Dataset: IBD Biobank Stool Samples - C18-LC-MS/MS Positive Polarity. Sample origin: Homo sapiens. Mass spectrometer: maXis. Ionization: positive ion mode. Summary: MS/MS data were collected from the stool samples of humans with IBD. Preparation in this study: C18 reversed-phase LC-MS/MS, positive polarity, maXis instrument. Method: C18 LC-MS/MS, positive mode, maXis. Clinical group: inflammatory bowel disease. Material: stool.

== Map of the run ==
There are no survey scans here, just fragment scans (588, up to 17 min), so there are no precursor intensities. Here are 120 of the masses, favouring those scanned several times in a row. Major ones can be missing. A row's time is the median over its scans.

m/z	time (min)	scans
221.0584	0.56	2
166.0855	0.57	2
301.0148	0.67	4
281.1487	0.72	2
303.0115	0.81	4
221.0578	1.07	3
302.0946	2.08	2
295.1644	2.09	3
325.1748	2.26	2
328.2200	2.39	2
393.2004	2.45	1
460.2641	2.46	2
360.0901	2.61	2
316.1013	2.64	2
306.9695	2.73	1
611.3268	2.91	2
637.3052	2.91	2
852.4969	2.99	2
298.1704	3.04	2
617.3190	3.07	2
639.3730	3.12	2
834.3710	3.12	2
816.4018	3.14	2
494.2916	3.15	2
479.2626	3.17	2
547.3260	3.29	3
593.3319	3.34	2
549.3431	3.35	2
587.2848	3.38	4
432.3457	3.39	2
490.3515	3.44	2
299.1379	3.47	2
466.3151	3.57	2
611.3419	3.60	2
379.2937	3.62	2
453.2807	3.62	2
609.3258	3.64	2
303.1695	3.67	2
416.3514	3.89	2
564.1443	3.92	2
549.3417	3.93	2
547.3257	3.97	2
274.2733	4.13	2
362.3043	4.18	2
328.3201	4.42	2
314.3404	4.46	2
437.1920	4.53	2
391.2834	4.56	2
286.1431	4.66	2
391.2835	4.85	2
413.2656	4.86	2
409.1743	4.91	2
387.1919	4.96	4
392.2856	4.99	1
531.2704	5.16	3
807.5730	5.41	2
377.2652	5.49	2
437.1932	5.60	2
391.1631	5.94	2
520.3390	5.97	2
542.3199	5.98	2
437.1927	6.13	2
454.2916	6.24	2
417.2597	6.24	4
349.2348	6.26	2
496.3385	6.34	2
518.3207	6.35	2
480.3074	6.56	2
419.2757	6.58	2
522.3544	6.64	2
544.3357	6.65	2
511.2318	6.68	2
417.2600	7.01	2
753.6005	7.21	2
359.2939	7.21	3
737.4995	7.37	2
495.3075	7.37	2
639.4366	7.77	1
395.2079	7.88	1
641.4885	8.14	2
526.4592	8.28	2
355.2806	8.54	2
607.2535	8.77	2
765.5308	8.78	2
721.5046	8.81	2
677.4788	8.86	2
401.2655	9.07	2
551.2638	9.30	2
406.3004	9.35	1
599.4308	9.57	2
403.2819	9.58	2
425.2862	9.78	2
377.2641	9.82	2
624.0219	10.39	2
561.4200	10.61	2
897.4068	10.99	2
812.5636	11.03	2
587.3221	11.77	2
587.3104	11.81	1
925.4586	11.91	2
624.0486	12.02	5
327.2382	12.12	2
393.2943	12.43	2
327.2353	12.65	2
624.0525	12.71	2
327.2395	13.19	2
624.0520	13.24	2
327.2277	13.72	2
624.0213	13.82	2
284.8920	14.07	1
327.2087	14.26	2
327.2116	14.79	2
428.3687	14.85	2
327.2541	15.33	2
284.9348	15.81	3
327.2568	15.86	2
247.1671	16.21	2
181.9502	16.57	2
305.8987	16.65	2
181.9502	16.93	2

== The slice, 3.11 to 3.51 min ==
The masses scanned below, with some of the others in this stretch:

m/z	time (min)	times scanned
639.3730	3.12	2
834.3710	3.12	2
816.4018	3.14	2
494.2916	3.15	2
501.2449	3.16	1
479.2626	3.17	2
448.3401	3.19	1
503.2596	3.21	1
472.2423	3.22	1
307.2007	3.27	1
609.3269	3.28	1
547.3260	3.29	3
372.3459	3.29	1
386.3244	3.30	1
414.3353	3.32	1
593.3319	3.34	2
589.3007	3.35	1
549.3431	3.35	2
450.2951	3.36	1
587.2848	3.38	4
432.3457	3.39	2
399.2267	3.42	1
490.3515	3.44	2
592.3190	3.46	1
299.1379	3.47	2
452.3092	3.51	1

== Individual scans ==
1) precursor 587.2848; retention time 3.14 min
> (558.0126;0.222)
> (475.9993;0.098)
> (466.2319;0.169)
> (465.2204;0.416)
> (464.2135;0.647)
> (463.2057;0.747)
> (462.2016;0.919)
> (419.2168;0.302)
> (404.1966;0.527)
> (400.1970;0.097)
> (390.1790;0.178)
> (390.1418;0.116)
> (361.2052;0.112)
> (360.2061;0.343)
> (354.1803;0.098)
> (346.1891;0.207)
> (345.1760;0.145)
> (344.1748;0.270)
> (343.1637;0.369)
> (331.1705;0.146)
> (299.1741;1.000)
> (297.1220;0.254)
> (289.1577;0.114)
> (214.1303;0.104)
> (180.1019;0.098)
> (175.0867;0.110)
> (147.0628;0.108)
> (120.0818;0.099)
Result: Likely formula C33H38N4O6 ([M+H]+, ion C33H39N4O6+). Likely class: Tetrapyrroles and derivatives.

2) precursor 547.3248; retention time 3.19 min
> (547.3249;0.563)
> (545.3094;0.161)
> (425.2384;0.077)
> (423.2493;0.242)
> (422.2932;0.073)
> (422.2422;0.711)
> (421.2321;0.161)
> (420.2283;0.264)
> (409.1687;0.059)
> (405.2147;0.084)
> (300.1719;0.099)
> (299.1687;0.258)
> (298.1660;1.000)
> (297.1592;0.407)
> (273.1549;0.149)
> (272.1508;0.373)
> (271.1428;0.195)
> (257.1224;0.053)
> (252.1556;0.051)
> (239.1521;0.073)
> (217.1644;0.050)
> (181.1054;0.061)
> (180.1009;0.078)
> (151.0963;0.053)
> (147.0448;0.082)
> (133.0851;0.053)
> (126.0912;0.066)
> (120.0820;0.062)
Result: Likely formula C32H42N4O4 ([M+H]+, ion C32H43N4O4+). This scan alone may not settle the call.

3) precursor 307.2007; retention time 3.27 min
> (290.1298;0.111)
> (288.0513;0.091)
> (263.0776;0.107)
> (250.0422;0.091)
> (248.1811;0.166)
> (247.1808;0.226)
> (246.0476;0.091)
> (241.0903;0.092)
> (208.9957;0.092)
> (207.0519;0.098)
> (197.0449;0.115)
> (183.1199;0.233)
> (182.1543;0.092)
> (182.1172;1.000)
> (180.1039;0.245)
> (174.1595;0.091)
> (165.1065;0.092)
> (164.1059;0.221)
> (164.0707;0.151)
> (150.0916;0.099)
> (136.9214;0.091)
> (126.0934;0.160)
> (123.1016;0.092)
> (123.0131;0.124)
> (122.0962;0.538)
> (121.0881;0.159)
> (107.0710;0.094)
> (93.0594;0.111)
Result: Ion formula probably C17H27N2O3+.

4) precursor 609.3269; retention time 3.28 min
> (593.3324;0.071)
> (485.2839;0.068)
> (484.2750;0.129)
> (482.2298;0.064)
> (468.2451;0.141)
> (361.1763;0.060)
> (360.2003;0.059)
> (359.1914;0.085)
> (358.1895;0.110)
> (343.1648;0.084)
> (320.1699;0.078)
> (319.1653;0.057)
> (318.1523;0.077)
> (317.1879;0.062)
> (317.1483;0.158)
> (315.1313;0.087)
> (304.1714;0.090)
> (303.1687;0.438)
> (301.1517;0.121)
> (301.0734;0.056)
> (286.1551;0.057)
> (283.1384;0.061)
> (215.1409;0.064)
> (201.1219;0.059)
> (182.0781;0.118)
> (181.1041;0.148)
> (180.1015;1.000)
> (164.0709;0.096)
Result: Ion formula probably C33H45N4O7+. Likely class: Tetrapyrroles and derivatives.

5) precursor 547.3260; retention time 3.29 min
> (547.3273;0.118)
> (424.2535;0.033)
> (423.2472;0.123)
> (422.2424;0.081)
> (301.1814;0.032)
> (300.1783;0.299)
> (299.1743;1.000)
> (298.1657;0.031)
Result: Likely formula C32H42N4O4 ([M+H]+, ion C32H43N4O4+).

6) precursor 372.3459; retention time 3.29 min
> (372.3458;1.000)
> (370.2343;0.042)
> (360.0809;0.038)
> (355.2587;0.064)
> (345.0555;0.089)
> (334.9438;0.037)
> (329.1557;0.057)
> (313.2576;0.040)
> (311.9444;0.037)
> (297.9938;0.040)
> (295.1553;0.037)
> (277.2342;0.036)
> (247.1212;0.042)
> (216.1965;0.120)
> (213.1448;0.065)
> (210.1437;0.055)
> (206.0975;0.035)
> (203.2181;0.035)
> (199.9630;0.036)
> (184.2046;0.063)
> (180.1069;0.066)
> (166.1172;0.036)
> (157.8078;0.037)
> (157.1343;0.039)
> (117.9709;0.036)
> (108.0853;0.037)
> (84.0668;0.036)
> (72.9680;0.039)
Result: Ion formula probably C22H46NO3+.

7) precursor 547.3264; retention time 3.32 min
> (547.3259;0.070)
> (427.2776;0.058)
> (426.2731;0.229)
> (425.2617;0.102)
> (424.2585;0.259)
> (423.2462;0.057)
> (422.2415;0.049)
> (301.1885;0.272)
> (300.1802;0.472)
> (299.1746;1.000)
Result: Likely formula C32H42N4O4 ([M+H]+, ion C32H43N4O4+). Likely class: Tetrapyrroles and derivatives.

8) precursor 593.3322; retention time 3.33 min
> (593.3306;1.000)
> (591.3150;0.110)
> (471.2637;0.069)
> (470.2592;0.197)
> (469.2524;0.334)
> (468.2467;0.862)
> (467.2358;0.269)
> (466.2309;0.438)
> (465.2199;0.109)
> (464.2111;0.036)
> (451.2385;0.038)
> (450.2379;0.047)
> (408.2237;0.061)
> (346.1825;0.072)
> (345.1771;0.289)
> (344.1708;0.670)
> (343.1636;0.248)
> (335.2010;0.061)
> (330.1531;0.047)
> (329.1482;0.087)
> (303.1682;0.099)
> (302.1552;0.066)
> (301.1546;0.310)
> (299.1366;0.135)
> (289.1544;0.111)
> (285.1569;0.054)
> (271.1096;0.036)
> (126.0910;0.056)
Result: Likely formula C33H44N4O6 ([M+H]+, ion C33H45N4O6+).
Possible structures for C33H44N4O6 [M+H]+ (probability):
- CCC1=C(C)C(=O)NC1CC1=NC(=Cc2[nH]c(CC3NC(=O)C(CC)C3C)c(C)c2CCC(=O)O)C(CCC(=O)O)=C1C (in silico): 0.12
- CCC=C(C)C(Cc1[nH]c(C=C2N=C(CC3NC(=O)C(C)=C3CC)C(C)=C2CCC(=O)O)c(CCC(=O)O)c1C)NC=O: 0.04
- other: 0.84

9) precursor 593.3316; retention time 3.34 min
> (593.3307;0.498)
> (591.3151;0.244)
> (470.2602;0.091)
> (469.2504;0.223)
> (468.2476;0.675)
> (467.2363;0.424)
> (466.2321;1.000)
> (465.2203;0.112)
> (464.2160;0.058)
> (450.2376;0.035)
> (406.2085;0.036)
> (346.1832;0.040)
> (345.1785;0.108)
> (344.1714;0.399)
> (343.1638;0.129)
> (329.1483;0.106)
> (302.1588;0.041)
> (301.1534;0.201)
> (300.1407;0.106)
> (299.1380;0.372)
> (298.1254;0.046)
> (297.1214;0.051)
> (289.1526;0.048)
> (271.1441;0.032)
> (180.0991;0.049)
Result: Likely formula C33H44N4O6 ([M+H]+, ion C33H45N4O6+). Likely class: Tetrapyrroles and derivatives.

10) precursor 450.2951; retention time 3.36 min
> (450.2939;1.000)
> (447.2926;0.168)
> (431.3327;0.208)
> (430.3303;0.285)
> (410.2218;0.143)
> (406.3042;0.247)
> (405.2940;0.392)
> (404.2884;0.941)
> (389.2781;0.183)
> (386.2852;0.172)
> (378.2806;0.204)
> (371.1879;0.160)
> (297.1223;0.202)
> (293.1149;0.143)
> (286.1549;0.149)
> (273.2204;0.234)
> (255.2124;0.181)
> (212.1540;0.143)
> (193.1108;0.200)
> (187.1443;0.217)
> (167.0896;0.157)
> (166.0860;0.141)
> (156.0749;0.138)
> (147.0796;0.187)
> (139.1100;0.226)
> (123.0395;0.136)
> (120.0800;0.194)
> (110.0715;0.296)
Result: Ion formula probably C24H40N3O5+.

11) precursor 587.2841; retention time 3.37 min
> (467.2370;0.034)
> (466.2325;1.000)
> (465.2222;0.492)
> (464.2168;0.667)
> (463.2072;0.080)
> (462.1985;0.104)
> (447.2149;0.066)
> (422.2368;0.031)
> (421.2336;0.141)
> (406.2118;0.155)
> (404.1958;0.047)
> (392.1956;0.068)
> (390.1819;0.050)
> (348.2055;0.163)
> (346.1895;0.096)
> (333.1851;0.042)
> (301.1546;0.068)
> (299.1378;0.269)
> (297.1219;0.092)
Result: Likely formula C33H38N4O6 ([M+H]+, ion C33H39N4O6+).
Possible structures for C33H38N4O6 [M+H]+ (probability):
- C=CC1=C(C)C(Cc2[nH]c(C=c3[nH]c(=CC4=NC(=O)C(C)C4=CC)c(C)c3CCC(=O)O)c(CCC(=O)O)c2C)NC1=O: 0.22
- other: 0.78

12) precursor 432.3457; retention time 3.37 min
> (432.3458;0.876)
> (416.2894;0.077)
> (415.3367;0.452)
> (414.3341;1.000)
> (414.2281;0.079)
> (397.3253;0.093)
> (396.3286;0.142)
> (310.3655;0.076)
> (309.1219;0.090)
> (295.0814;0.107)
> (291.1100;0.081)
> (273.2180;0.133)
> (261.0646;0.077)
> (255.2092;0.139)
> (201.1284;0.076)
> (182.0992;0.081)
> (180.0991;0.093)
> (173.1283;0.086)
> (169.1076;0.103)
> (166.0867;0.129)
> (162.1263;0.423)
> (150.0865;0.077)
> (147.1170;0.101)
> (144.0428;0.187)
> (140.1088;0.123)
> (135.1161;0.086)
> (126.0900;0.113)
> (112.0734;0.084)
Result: Ion formula C27H46NO3+; adduct and structure open.

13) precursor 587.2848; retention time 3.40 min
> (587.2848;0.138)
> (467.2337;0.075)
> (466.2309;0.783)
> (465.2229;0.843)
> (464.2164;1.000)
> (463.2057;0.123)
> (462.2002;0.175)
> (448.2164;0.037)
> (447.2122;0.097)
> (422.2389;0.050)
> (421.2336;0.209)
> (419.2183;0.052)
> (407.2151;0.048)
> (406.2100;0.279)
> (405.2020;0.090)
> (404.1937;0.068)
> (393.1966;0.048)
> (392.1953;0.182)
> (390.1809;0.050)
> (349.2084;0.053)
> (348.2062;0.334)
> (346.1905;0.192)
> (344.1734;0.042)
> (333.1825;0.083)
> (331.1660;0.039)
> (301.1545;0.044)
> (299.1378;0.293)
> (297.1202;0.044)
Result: Likely formula C33H38N4O6 ([M+H]+, ion C33H39N4O6+). Likely class: Tetrapyrroles and derivatives.
Possible structures for C33H38N4O6 [M+H]+ (probability):
- C=CC1=C(C)C(Cc2[nH]c(C=c3[nH]c(=CC4=NC(=O)C(C)C4=CC)c(C)c3CCC(=O)O)c(CCC(=O)O)c2C)NC1=O: 0.22
- other: 0.78

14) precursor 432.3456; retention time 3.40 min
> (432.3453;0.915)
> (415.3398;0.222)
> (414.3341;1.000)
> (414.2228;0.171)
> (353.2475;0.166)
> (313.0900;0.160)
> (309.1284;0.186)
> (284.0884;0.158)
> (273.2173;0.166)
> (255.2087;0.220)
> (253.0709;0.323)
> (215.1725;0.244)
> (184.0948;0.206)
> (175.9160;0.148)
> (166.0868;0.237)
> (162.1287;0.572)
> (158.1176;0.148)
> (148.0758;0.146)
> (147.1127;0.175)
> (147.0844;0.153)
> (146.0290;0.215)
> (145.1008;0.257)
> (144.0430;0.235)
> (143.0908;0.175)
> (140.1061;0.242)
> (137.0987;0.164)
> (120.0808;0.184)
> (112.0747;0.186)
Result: Ion formula C27H46NO3+; adduct and structure open.

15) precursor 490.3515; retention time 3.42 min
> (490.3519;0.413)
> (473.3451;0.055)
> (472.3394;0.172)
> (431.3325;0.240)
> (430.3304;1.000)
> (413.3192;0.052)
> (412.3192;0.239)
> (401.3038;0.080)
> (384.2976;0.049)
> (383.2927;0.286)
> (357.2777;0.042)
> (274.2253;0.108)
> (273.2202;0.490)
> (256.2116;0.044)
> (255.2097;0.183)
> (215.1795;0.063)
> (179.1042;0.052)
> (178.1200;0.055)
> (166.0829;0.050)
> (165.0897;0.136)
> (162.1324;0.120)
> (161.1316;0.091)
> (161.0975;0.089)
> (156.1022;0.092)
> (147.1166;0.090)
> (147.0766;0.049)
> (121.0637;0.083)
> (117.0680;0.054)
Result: Likely formula C29H47NO5 ([M+H]+, ion C29H48NO5+). Likely class: Steroids and steroid derivatives.
Possible structures for C29H47NO5 [M+H]+ (probability):
- CC(=O)OC1CC(CO)CNC12OC1CC3C4CCC5CC(O)CCC5(C)C4CCC3(C)C1C2C (in silico): 0.15
- CC(=O)OC1CCC2(C)C(CCC3C2CCC2(C)C3CC3OC4(NCC(CO)CC4O)C(C)C32)C1 (in silico): 0.03
- other: 0.82

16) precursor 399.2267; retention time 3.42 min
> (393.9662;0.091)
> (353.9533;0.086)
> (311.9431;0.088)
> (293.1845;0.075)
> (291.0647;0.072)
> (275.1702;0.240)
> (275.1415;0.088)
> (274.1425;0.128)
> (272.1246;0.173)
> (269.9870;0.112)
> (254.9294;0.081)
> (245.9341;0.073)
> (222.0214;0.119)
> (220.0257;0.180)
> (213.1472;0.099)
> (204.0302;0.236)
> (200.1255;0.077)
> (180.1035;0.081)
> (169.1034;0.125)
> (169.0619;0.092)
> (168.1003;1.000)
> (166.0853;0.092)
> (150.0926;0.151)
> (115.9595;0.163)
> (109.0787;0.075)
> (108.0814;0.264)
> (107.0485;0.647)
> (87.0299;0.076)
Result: Ion formula probably C23H31N2O4+.

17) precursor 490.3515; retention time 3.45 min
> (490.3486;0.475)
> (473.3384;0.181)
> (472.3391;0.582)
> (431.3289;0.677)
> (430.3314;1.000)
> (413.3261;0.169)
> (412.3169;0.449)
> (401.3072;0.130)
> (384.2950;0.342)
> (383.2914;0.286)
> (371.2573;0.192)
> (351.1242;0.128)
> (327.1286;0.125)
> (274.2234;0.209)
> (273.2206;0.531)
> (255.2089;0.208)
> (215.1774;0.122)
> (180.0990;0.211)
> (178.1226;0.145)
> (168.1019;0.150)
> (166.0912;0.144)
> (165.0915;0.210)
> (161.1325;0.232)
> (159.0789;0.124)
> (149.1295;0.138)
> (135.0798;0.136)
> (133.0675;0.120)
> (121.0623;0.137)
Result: Likely formula C29H47NO5 ([M+H]+, ion C29H48NO5+). Likely class: Steroids and steroid derivatives.
Possible structures for C29H47NO5 [M+H]+ (probability):
- CC(=O)OC1CC(CO)CNC12OC1CC3C4CCC5CC(O)CCC5(C)C4CCC3(C)C1C2C (in silico): 0.15
- CC(=O)OC1CCC2(C)C(CCC3C2CCC2(C)C3CC3OC4(NCC(CO)CC4O)C(C)C32)C1 (in silico): 0.03
- other: 0.82

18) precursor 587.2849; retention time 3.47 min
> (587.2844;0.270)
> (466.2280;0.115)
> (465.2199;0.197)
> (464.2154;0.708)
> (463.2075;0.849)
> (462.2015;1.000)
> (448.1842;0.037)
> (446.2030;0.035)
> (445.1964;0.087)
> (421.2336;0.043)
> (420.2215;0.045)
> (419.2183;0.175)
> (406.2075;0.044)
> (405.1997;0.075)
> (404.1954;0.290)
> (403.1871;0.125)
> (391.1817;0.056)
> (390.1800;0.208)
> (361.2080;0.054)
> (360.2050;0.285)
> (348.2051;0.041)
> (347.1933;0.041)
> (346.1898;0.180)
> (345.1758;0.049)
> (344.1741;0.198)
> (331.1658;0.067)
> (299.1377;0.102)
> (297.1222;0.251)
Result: Likely formula C33H38N4O6 ([M+H]+, ion C33H39N4O6+). Likely class: Tetrapyrroles and derivatives.

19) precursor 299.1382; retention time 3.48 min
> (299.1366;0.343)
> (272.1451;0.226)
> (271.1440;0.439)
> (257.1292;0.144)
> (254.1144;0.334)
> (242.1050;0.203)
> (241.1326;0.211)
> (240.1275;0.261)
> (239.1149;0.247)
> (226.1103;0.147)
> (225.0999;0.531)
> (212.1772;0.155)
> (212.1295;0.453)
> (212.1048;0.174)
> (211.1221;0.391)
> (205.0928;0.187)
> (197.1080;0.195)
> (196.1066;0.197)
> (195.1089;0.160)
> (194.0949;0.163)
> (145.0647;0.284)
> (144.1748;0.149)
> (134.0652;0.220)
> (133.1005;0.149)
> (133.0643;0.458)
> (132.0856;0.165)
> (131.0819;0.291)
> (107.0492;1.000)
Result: Likely formula C17H18N2O3 ([M+H]+, ion C17H19N2O3+).

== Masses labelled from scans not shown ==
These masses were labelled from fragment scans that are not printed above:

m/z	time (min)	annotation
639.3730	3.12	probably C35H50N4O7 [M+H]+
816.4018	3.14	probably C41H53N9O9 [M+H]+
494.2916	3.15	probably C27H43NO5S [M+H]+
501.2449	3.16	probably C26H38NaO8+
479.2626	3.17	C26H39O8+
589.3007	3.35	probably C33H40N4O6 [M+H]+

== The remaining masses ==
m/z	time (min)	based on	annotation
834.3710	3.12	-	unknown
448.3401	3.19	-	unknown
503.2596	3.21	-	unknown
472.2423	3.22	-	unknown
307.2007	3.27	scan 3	tentatively C17H27N2O3+
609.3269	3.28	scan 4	tentatively C33H45N4O7+
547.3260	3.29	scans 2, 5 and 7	probably C32H42N4O4 [M+H]+
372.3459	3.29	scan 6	tentatively C22H46NO3+
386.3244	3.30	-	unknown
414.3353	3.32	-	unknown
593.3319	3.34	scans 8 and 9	probably C33H44N4O6 [M+H]+
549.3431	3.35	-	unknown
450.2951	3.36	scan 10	tentatively C24H40N3O5+
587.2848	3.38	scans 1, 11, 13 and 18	probably C33H38N4O6 [M+H]+
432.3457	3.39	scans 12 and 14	C27H46NO3+
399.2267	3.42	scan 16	tentatively C23H31N2O4+
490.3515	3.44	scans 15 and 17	probably C29H47NO5 [M+H]+
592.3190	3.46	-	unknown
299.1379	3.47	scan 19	probably C17H18N2O3 [M+H]+
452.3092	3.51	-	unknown